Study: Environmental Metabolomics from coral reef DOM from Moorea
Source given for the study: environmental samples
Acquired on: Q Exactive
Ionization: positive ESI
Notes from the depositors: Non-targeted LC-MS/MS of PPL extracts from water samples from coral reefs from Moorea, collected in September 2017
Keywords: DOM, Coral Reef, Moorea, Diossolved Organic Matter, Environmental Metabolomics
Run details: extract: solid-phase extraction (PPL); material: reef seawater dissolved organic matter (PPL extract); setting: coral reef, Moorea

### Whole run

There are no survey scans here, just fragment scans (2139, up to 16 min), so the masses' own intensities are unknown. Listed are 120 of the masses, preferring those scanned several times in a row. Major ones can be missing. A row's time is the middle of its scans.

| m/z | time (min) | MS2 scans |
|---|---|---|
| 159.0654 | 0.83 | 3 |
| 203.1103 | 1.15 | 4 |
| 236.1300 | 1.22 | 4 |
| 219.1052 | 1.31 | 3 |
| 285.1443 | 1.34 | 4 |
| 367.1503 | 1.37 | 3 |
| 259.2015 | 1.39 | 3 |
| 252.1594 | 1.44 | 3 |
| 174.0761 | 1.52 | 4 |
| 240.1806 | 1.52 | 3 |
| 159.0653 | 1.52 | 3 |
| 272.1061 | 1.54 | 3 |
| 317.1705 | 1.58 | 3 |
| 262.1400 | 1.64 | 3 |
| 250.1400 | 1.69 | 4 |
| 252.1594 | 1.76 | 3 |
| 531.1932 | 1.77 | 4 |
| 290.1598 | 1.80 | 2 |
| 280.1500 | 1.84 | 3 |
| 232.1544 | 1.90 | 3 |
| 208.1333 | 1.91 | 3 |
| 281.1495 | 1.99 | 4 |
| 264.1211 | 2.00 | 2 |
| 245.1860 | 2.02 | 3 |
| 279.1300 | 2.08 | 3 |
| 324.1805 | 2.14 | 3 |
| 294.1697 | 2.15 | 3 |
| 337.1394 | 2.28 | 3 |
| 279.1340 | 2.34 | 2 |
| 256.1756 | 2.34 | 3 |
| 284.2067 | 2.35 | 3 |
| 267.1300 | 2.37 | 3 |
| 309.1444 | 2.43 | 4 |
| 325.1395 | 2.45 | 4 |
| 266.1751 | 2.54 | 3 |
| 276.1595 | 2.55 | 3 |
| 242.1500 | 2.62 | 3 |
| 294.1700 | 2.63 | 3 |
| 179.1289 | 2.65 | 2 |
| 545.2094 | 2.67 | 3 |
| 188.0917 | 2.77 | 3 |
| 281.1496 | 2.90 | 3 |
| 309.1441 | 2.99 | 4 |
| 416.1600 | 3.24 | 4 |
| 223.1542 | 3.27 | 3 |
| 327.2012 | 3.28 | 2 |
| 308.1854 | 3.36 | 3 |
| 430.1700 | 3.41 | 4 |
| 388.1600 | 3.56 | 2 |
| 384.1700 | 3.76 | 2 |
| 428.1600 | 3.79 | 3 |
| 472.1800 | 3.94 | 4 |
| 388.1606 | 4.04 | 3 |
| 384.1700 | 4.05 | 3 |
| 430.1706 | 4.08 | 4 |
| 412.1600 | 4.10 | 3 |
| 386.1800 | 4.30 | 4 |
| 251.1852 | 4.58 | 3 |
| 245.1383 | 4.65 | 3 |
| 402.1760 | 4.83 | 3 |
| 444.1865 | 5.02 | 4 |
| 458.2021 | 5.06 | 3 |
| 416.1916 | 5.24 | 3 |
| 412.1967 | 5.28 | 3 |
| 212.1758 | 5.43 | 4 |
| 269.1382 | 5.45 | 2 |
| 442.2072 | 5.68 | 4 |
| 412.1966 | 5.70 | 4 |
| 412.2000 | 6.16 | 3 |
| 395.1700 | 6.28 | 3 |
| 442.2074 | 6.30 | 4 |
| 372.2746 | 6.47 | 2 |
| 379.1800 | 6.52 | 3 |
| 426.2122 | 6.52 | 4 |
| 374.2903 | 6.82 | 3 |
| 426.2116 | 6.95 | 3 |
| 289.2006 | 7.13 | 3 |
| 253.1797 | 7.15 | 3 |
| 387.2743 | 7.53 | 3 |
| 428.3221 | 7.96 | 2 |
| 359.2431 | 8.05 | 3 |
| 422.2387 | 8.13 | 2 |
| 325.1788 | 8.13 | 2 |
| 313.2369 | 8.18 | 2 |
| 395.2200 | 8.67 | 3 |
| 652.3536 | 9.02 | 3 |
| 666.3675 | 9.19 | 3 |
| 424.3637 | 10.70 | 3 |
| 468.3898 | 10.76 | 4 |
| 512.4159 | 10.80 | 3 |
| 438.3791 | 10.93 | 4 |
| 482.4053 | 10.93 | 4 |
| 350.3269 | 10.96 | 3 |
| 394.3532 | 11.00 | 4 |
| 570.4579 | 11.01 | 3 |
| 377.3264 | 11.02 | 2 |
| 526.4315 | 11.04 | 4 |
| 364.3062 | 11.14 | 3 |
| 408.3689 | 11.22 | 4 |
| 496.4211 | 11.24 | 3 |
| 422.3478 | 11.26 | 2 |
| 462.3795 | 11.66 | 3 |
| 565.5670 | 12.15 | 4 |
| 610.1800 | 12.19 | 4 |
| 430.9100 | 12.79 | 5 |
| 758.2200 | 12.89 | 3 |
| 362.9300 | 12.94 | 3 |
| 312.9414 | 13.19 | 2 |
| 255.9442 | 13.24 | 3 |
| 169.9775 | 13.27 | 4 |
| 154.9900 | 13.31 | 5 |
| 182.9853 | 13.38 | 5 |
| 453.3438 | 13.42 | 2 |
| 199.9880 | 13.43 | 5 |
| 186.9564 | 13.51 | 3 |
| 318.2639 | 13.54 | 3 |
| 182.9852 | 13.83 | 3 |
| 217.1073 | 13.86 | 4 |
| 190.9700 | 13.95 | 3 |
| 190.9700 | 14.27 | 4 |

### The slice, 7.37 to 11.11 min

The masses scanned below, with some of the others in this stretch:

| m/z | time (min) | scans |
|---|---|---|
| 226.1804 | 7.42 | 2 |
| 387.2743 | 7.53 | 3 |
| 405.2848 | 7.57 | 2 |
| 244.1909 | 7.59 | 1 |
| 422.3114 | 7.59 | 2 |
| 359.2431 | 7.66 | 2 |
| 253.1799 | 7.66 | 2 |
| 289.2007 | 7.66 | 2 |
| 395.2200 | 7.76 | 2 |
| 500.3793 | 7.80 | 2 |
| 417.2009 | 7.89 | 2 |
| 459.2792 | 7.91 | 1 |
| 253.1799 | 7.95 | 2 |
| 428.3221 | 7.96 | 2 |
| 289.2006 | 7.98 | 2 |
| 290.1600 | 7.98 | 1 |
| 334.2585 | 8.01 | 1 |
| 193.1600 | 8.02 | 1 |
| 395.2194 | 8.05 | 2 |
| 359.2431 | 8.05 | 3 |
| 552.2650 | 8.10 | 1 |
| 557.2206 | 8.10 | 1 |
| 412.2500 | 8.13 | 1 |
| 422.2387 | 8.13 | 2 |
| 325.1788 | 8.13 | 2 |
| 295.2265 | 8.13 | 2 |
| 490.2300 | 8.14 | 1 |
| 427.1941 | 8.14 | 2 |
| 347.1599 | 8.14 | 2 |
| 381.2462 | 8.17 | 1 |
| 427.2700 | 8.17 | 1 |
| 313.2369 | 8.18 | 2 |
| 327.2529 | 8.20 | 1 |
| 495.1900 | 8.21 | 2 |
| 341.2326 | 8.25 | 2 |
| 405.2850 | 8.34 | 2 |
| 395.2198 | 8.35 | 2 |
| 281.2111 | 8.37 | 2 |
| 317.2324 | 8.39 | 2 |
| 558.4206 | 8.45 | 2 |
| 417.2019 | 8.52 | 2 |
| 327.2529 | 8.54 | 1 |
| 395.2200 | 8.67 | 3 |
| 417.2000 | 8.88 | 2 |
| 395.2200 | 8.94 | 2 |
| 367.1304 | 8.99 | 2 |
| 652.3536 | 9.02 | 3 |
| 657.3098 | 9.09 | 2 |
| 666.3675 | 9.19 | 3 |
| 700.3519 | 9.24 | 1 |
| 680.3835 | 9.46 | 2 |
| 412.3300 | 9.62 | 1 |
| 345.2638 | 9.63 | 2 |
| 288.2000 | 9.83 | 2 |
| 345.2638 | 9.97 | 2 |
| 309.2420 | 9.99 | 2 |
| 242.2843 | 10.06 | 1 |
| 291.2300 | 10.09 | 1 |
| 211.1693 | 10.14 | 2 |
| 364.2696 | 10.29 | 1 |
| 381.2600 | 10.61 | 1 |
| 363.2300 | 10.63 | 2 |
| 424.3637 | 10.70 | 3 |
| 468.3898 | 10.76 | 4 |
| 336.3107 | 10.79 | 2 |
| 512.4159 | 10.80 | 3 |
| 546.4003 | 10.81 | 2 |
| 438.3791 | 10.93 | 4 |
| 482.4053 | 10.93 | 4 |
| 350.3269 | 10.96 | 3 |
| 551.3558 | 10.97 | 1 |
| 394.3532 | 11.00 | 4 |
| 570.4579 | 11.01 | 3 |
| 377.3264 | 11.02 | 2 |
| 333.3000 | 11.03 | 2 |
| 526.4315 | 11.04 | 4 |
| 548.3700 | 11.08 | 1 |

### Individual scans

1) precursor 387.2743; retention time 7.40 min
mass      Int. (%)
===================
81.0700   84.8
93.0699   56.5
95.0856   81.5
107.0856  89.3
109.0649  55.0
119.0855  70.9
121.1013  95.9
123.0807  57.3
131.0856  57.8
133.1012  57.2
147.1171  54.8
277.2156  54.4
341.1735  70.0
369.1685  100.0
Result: Tentative composition C21H39O6+. Estimated probability 0.65.
Peak formulas, by exact mass: 81.0700 C6H9+; 93.0699 C7H9+; 95.0856 C7H11+; 107.0856 C8H11+; 109.0649 C7H9O+; 119.0855 C9H11+; 121.1013 C9H13+; 123.0807 C8H11O+; 131.0856 C10H11+; 133.1012 C10H13+; 147.1171 C11H15+; 277.2156 C18H29O2+

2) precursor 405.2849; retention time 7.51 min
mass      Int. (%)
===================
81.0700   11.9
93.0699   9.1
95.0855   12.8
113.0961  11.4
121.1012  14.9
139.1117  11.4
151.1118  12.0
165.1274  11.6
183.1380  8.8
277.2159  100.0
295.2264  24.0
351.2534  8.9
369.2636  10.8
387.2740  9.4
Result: A weak lead: MG 18:1;O3, C21H40O7, [M+H]+. Estimated probability 0.54.
Peak formulas, by exact mass: 81.0700 C6H9+; 93.0699 C7H9+; 95.0855 C7H11+; 113.0961 C7H13O+; 121.1012 C9H13+; 139.1117 C9H15O+; 151.1118 C10H15O+; 165.1274 C11H17O+; 183.1380 C11H19O2+; 277.2159 C18H29O2+; 295.2264 C18H31O3+; 351.2534 C21H35O4+ (loss of 3 H2O); 369.2636 C21H37O5+ (loss of 2 H2O); 387.2740 C21H39O6+ (loss of H2O)

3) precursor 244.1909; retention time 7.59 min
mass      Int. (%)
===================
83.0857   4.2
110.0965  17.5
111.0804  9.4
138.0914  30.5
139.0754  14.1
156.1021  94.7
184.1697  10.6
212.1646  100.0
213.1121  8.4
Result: Likely formula C13H25NO3 ([M+H]+, ion C13H26NO3+). Estimated probability 0.89.
Candidates for C13H25NO3 [M+H]+, with the chance of each: CCC(C)CNC(=O)CCCCCCC(=O)O (in silico) (8%); CC(C)CNC(=O)CCCCCCCC(=O)O (in silico) (3%); not listed (89%)
Peak formulas, by exact mass: 83.0857 C6H11+ (loss of C7H15NO3); 110.0965 C7H12N+ (loss of C6H14O3); 111.0804 C7H11O+ (loss of C6H15NO2); 156.1021 C8H14NO2+ (loss of C5H12O); 184.1697 C11H22NO+ (loss of C2H4O2); 212.1646 C12H22NO2+ (loss of CH4O)

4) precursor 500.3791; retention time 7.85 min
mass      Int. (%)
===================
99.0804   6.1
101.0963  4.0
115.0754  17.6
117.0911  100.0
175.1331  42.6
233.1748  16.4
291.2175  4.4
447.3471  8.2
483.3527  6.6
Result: Likely PPG (8), CC(O)COC(C)COC(C)COC(C)COC(C)COC(C)COC(C)COC(C)CO (C24H50O9, [M+NH4]+). Estimated probability 0.75.
Candidates for C24H50O9 [M+NH4]+, with the chance of each: PPG (8), CC(O)COC(C)COC(C)COC(C)COC(C)COC(C)COC(C)COC(C)CO (75%); OCCCOCCCOCCCOCCCOCCCOCCCOCCCOCCCO (5%); CC(O)COC(C)COC(C)COC(C)COCC(C)OCC(C)OCC(C)OCC(C)O (4%); not listed (16%)
Peak formulas, by exact mass: 99.0804 C6H11O+; 101.0963 C6H13O+; 115.0754 C6H11O2+; 117.0911 C6H13O2+; 175.1331 C9H19O3+; 233.1748 C12H25O4+; 483.3527 C24H51O9+ (loss of NH3)

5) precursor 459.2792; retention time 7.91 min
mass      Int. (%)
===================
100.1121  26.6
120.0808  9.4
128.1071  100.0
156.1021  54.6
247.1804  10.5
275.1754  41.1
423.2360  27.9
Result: By mass alone: 156.1021 C8H14NO2+, 128.1071 C7H14NO+, 120.0808 C8H10N+, 100.1121 C6H14N+.

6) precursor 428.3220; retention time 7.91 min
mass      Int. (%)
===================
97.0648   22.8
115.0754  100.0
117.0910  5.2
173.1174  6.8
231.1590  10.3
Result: Likely formula C20H42O8 ([M+NH4]+, ion C20H46NO8+). Estimated probability 0.78.
Peak formulas, by exact mass: 97.0648 C6H9O+; 115.0754 C6H11O2+; 117.0910 C6H13O2+; 173.1174 C9H17O3+; 231.1590 C12H23O4+

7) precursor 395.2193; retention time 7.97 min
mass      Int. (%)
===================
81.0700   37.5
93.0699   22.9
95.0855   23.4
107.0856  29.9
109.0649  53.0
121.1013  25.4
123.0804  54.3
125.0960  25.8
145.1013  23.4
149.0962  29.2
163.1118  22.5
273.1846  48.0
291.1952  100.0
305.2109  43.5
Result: Tentative composition C19H36ClO6+. This ion alone may not settle the call. Estimated probability 0.53.
Peak formulas, by exact mass: 81.0700 C6H9+; 93.0699 C7H9+; 95.0855 C7H11+; 107.0856 C8H11+; 109.0649 C7H9O+; 121.1013 C9H13+; 123.0804 C8H11O+; 125.0960 C8H13O+; 145.1013 C11H13+; 149.0962 C10H13O+; 163.1118 C11H15O+; 273.1846 C18H25O2+; 291.1952 C18H27O3+; 305.2109 C19H29O3+

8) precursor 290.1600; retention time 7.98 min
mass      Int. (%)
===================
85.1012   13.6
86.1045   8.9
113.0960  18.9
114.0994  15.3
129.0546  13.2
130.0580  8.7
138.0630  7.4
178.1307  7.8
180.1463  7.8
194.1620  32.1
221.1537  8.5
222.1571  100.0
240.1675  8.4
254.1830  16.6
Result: Ion formula C13H24NO6+; adduct and structure open. A better scan would help confirm this. Some main peaks are unassigned, so the spectrum may be mixed.

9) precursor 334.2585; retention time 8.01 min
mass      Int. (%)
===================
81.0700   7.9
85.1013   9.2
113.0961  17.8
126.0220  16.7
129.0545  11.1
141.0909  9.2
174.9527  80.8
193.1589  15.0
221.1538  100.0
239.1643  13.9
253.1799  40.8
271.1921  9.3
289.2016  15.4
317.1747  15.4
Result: Likely formula C17H32O5 ([M+NH4]+, ion C17H36NO5+). Estimated probability 0.88.
Peak formulas, by exact mass: 81.0700 C6H9+; 85.1013 C6H13+; 113.0961 C7H13O+; 129.0545 C6H9O3+; 141.0909 C8H13O2+; 221.1538 C14H21O2+; 239.1643 C14H23O3+; 253.1799 C15H25O3+; 289.2016 C15H29O5+ (loss of C2H7N)

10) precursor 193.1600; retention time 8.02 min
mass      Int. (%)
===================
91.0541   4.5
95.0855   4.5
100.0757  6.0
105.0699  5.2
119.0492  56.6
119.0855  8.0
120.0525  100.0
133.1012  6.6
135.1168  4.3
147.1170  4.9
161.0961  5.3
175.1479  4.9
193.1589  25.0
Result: By mass alone: 133.1012 C10H13+, 119.0855 C9H11+, 105.0699 C8H9+.

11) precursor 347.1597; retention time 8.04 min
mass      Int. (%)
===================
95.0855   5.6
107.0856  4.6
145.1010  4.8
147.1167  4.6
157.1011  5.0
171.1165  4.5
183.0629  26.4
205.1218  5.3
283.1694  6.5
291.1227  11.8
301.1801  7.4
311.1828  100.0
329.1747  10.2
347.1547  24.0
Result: Precursor loses HCl to 311.1828. By mass alone: 95.0855 C7H11+.

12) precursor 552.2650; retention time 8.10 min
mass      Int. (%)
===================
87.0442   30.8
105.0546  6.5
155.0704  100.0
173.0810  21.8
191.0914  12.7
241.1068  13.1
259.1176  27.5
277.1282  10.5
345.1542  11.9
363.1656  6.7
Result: Likely CC(O)CC(=O)OC(C)CC(=O)OC(C)CC(=O)OC(C)CC(=O)OC(C)CC(=O)OC(C)CC(=O)O (C24H38O13, [M+NH4]+). Estimated probability 0.76.
Candidates for C24H38O13 [M+NH4]+, with the chance of each: CC(O)CC(=O)OC(C)CC(=O)OC(C)CC(=O)OC(C)CC(=O)OC(C)CC(=O)OC(C)CC(=O)O (76%); not listed (24%)
Peak formulas, by exact mass: 87.0442 C4H7O2+; 105.0546 C4H9O3+; 155.0704 C8H11O3+; 173.0810 C8H13O4+; 191.0914 C8H15O5+; 241.1068 C12H17O5+; 259.1176 C12H19O6+; 277.1282 C12H21O7+; 345.1542 C16H25O8+; 363.1656 C16H27O9+ (loss of C8H15NO4)

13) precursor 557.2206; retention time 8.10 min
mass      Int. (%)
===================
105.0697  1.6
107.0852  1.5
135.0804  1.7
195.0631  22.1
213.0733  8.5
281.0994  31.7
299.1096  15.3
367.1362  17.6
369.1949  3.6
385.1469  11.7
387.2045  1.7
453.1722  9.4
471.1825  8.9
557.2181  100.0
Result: Comes out with scan 12, and together they fit one molecule, C24H38O13, as [M+NH4]+ there and [M+Na]+ here. [M+Na]+ of C24H38O13; best candidate, uncertain: CC(O)CC(=O)OC(C)CC(=O)OC(C)CC(=O)OC(C)CC(=O)OC(C)CC(=O)OC(C)CC(=O)O. Estimated probability 0.53.
Candidates for C24H38O13 [M+Na]+, with the chance of each: CC(O)CC(=O)OC(C)CC(=O)OC(C)CC(=O)OC(C)CC(=O)OC(C)CC(=O)OC(C)CC(=O)O (53%); not listed (47%)
Peak formulas, by exact mass: 105.0697 C8H9+; 107.0852 C8H11+; 135.0804 C9H11O+; 195.0631 C8H12NaO4+; 213.0733 C8H14NaO5+; 281.0994 C12H18NaO6+; 299.1096 C12H20NaO7+; 367.1362 C16H24NaO8+ (loss of C8H14O5); 385.1469 C16H26NaO9+ (loss of C8H12O4); 453.1722 C20H30NaO10+ (loss of C4H8O3); 471.1825 C20H32NaO11+ (loss of C4H6O2); 557.2181 C24H38NaO13+ precursor

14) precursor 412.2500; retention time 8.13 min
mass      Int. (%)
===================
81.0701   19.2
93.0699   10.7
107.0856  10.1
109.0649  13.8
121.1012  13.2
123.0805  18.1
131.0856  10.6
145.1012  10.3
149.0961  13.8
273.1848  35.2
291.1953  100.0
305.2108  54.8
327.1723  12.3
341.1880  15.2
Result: Candidate ion formulas, none certain: C25H34NO4+, score 0.22. By mass alone: 149.0961 C10H13O+, 145.1012 C11H13+, 131.0856 C10H11+, 123.0805 C8H11O+, 121.1012 C9H13+, 109.0649 C7H9O+, 107.0856 C8H11+, 93.0699 C7H9+, 81.0701 C6H9+.

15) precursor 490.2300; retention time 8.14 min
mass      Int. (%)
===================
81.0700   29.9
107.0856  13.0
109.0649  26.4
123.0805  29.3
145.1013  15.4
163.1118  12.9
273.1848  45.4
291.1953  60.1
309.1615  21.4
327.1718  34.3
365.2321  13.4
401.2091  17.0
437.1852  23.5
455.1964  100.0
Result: By mass alone: 163.1118 C11H15O+, 145.1013 C11H13+, 123.0805 C8H11O+, 109.0649 C7H9O+, 107.0856 C8H11+, 81.0700 C6H9+.

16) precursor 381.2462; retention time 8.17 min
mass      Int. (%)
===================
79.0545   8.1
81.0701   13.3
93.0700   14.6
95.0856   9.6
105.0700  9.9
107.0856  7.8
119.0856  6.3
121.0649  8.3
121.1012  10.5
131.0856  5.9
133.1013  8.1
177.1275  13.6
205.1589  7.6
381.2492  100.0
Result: Candidate ion formulas, none certain: C22H37O3S+, score 0.54. Assuming C22H37O3S+: fragment formulas: 205.1589 C14H21O+, 177.1275 C12H17O+, 133.1013 C10H13+, 131.0856 C10H11+, 121.1012 C9H13+, 121.0649 C8H9O+, 119.0856 C9H11+, 107.0856 C8H11+, 105.0700 C8H9+, 95.0856 C7H11+, 93.0700 C7H9+, 81.0701 C6H9+, 79.0545 C6H7+.

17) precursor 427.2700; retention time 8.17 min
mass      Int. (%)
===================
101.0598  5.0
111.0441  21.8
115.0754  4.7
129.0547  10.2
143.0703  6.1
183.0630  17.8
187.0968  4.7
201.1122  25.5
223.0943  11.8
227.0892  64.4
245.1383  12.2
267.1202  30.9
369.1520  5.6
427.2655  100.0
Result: By mass alone: 143.0703 C7H11O3+, 129.0547 C6H9O3+, 115.0754 C6H11O2+, 111.0441 C6H7O2+, 101.0598 C5H9O2+.

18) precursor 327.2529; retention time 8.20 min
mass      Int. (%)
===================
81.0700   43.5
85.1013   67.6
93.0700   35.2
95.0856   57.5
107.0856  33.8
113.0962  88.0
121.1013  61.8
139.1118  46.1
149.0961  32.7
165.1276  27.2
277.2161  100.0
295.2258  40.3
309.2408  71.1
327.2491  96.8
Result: Precursor loses CH4O to 295.2258. By mass alone: 165.1276 C11H17O+, 139.1118 C9H15O+, 121.1013 C9H13+, 113.0962 C7H13O+, 107.0856 C8H11+, 95.0856 C7H11+, 93.0700 C7H9+, 85.1013 C6H13+, 81.0700 C6H9+.

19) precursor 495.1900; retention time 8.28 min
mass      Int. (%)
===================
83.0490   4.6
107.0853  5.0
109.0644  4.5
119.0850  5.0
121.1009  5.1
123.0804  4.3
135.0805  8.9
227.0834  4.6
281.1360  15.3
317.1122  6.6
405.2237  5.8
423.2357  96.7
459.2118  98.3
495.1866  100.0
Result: By mass alone: 135.0805 C9H11O+, 121.1009 C9H13+, 119.0850 C9H11+, 107.0853 C8H11+.

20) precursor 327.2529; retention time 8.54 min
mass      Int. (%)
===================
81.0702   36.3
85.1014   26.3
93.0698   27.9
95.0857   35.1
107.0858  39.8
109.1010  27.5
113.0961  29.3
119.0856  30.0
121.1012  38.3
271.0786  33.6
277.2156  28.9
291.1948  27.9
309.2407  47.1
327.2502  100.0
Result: Likely formula C19H34O4 ([M+H]+, ion C19H35O4+). Estimated probability 0.83.
Peak formulas, by exact mass: 81.0702 C6H9+; 85.1014 C6H13+; 93.0698 C7H9+; 95.0857 C7H11+; 107.0858 C8H11+; 109.1010 C8H13+; 113.0961 C7H13O+; 119.0856 C9H11+; 121.1012 C9H13+; 277.2156 C18H29O2+; 327.2502 C19H35O4+ precursor

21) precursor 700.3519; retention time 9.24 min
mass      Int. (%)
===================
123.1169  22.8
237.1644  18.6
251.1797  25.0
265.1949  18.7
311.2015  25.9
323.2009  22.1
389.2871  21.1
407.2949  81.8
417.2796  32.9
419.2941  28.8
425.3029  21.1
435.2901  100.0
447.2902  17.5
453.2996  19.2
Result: Candidate ion formulas, none certain: C38H54NO9S+, score 0.09. By mass alone: 123.1169 C9H15+.

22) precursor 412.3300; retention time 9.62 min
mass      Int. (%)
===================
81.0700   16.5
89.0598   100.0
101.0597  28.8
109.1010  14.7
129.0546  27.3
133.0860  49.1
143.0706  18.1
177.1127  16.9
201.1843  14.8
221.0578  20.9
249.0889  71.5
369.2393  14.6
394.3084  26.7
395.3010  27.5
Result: By mass alone: 143.0706 C7H11O3+, 133.0860 C6H13O3+, 129.0546 C6H9O3+, 109.1010 C8H13+, 101.0597 C5H9O2+, 89.0598 C4H9O2+, 81.0700 C6H9+.

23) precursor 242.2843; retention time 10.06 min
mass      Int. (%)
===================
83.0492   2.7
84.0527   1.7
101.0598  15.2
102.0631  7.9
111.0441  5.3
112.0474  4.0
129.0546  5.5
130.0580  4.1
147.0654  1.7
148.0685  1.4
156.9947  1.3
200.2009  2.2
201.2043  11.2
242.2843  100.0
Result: Tentative composition C16H36N+.

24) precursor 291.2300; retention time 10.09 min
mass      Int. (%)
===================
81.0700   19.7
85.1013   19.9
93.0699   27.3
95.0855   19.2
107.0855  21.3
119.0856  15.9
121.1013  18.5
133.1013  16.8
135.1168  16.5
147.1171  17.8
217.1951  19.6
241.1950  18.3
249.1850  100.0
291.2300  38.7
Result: Tentative composition C17H32NaO2+. Estimated probability 0.88.
Peak formulas, by exact mass: 81.0700 C6H9+; 85.1013 C6H13+; 93.0699 C7H9+; 95.0855 C7H11+ (loss of C10H21NaO2); 107.0855 C8H11+; 119.0856 C9H11+; 121.1013 C9H13+; 133.1013 C10H13+; 135.1168 C10H15+; 147.1171 C11H15+; 217.1951 C16H25+; 291.2300 C17H32NaO2+ precursor

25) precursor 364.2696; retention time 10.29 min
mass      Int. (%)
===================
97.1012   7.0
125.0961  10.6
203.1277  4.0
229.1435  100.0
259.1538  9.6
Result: Likely formula C18H34O6 ([M+NH4]+, ion C18H38NO6+). Some main peaks are unassigned, so the spectrum may be mixed.

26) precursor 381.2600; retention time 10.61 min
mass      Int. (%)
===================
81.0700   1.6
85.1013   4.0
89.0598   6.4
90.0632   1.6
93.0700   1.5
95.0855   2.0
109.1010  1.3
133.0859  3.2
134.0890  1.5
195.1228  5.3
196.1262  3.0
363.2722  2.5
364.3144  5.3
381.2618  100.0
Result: Tentative composition C20H38NaO5+. This ion alone may not settle the call. Estimated probability 0.74.
Peak formulas, by exact mass: 81.0700 C6H9+; 85.1013 C6H13+; 93.0700 C7H9+; 95.0855 C7H11+; 109.1010 C8H13+; 195.1228 C8H19O5+ (loss of C12H19Na); 381.2618 C20H38NaO5+ precursor

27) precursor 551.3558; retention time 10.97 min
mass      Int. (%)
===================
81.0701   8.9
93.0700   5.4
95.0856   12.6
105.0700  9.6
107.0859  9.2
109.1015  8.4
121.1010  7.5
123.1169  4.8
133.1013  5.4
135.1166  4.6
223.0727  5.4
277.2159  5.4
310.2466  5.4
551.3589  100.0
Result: Candidate ion formulas, none certain: C29H52NaO8+, score 0.12. By mass alone: 135.1166 C10H15+, 133.1013 C10H13+, 123.1169 C9H15+, 121.1010 C9H13+, 109.1015 C8H13+, 107.0859 C8H11+, 105.0700 C8H9+, 95.0856 C7H11+, 93.0700 C7H9+, 81.0701 C6H9+.

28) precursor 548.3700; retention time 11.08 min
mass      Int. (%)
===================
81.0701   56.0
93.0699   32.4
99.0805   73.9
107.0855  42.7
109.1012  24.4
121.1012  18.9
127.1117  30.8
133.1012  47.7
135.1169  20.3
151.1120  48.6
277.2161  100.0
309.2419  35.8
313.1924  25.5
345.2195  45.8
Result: Candidate ion formulas, none certain: C30H50N3O6+, score 0.44; C28H55NO7P+, score 0.44. By mass alone: 151.1120 C10H15O+, 135.1169 C10H15+, 133.1012 C10H13+, 127.1117 C8H15O+, 121.1012 C9H13+, 109.1012 C8H13+, 107.0855 C8H11+, 99.0805 C6H11O+, 93.0699 C7H9+, 81.0701 C6H9+.

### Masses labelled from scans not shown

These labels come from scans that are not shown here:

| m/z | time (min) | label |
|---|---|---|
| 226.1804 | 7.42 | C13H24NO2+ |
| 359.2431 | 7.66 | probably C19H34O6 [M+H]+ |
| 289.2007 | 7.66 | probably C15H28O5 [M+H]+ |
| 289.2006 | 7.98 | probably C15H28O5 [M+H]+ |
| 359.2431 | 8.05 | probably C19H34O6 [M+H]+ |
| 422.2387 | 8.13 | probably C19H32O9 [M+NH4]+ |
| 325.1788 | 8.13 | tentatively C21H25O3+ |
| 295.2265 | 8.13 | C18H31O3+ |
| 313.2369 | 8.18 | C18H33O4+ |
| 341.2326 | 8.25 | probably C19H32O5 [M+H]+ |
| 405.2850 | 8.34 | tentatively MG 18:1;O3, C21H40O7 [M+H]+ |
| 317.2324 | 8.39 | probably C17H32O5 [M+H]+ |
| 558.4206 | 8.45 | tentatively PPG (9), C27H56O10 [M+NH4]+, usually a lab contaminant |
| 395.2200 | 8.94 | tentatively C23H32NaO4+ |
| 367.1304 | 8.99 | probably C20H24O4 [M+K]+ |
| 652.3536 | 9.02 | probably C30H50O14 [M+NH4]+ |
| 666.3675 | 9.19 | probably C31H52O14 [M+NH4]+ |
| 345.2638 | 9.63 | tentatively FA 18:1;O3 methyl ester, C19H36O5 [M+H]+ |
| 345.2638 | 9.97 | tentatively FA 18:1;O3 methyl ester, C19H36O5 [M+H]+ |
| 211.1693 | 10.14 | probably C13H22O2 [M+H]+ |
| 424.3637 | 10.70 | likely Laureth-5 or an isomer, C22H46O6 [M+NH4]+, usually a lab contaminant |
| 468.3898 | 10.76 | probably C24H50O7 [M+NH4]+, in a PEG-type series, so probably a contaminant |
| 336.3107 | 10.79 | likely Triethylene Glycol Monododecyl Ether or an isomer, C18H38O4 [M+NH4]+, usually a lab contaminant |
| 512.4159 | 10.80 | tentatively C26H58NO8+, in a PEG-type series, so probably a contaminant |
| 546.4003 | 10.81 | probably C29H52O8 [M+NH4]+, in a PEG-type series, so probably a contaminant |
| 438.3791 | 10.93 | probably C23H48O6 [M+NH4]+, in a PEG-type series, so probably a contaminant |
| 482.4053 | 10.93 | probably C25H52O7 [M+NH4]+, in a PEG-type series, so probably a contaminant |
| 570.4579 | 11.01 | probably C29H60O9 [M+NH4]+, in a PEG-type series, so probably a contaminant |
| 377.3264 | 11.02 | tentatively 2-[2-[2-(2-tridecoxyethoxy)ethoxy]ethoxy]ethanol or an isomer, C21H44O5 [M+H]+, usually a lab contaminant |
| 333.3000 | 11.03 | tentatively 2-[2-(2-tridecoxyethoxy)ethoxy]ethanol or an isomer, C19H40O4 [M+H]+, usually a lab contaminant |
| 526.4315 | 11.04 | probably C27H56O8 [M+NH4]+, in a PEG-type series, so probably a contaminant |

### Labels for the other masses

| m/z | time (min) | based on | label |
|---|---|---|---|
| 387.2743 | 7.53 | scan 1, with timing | probably [M+H-H2O]+ of the molecule that gives 405.2848 (tentatively MG 18:1;O3) |
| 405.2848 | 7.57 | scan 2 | tentatively MG 18:1;O3, C21H40O7 [M+H]+ |
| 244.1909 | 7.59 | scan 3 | probably C13H25NO3 [M+H]+ |
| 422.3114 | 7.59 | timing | probably [M+NH4]+ of the molecule that gives 405.2848 (tentatively MG 18:1;O3) |
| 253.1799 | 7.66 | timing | probably [M+H-2H2O]+ of the molecule that gives 289.2007 (C15H28O5) |
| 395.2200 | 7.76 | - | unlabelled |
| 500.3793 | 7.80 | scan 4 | likely PPG (8), C24H50O9 [M+NH4]+, usually a lab contaminant |
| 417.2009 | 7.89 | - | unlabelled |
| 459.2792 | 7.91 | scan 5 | unlabelled |
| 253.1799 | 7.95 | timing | probably [M+H-2H2O]+ of the molecule that gives 289.2006 (C15H28O5) |
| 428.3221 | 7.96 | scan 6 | probably C20H42O8 [M+NH4]+ |
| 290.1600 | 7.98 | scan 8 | probably C13H24NO6+ (the spectrum may be mixed) |
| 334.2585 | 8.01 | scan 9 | probably C17H32O5 [M+NH4]+ |
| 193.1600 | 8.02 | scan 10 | unlabelled |
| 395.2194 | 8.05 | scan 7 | tentatively C19H36ClO6+ |
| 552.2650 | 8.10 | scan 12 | likely CC(O)CC(=O)OC(C)CC(=O)OC(C)CC(=O)OC(C)CC(=O)OC(C)CC(=O)OC(C)CC(=O)O, C24H38O13 [M+NH4]+, usually a lab contaminant |
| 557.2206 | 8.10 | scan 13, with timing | probably [M+Na]+ of the molecule that gives 552.2650 (C24H38O13), usually a lab contaminant |
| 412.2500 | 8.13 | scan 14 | unlabelled |
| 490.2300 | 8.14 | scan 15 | unlabelled |
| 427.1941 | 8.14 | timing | probably [M+Na]+ of the molecule that gives 422.2387 (C19H32O9) |
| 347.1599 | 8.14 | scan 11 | unlabelled |
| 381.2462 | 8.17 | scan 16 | unlabelled |
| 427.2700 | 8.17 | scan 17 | unlabelled |
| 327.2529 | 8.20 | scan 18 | unlabelled |
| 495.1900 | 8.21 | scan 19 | unlabelled |
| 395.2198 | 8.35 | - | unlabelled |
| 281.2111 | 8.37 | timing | probably [M+H-2H2O]+ of the molecule that gives 317.2324 (C17H32O5) |
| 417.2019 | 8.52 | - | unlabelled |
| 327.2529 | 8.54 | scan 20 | probably C19H34O4 [M+H]+ |
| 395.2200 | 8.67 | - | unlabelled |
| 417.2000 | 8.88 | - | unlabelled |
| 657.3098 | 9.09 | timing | probably [M+Na]+ of the molecule that gives 652.3536 (C30H50O14) |
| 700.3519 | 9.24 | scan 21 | unlabelled |
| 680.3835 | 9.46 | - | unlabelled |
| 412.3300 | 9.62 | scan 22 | unlabelled |
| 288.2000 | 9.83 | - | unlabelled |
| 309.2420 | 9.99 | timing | probably [M+H-2H2O]+ of the molecule that gives 345.2638 (tentatively FA 18:1;O3 methyl ester) |
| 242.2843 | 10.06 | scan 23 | tentatively C16H36N+ |
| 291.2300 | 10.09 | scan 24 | tentatively C17H32NaO2+ |
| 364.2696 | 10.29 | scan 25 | probably C18H34O6 [M+NH4]+ (the spectrum may be mixed) |
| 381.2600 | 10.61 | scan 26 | tentatively C20H38NaO5+ |
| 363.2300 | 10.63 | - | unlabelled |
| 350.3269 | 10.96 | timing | probably [M+NH4]+ of the molecule that gives 333.3000 (tentatively 2-[2-(2-tridecoxyethoxy)ethoxy]ethanol or an isomer), usually a lab contaminant |
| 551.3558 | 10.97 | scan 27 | unlabelled |
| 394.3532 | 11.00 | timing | probably [M+NH4]+ of the molecule that gives 377.3264 (C21H44O5), usually a lab contaminant |
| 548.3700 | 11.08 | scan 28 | unlabelled |

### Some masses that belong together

- At 7.57 min, 3 masses probably come from one molecule, tentatively MG 18:1;O3 (C21H40O7): 405.2848 [M+H]+, 422.3114 [M+NH4]+ and 387.2743 [M+H-H2O]+.
- At 7.66 min, 2 masses probably come from one molecule, C15H28O5: 289.2007 [M+H]+ and 253.1799 [M+H-2H2O]+.
- At 7.98 min, 2 masses probably come from one molecule, C15H28O5: 289.2006 [M+H]+ and 253.1799 [M+H-2H2O]+.
- At 8.10 min, 2 masses probably come from one molecule, likely CC(O)CC(=O)OC(C)CC(=O)OC(C)CC(=O)OC(C)CC(=O)OC(C)CC(=O)OC(C)CC(=O)O (C24H38O13), usually a lab contaminant: 552.2650 [M+NH4]+ and 557.2206 [M+Na]+.
- At 8.13 min, 2 masses probably come from one molecule, C19H32O9: 422.2387 [M+NH4]+ and 427.1941 [M+Na]+.
- At 8.39 min, 2 masses probably come from one molecule, C17H32O5: 317.2324 [M+H]+ and 281.2111 [M+H-2H2O]+.
- At 9.02 min, 2 masses probably come from one molecule, C30H50O14: 652.3536 [M+NH4]+ and 657.3098 [M+Na]+.
- At 9.97 min, 2 masses probably come from one molecule, tentatively FA 18:1;O3 methyl ester (C19H36O5): 345.2638 [M+H]+ and 309.2420 [M+H-2H2O]+.
- At 11.02 min, 2 masses probably come from one molecule, tentatively 2-[2-[2-(2-tridecoxyethoxy)ethoxy]ethoxy]ethanol or an isomer (C21H44O5), usually a lab contaminant: 377.3264 [M+H]+ and 394.3532 [M+NH4]+.
- At 11.03 min, 2 masses probably come from one molecule, tentatively 2-[2-(2-tridecoxyethoxy)ethoxy]ethanol or an isomer (C19H40O4), usually a lab contaminant: 333.3000 [M+H]+ and 350.3269 [M+NH4]+.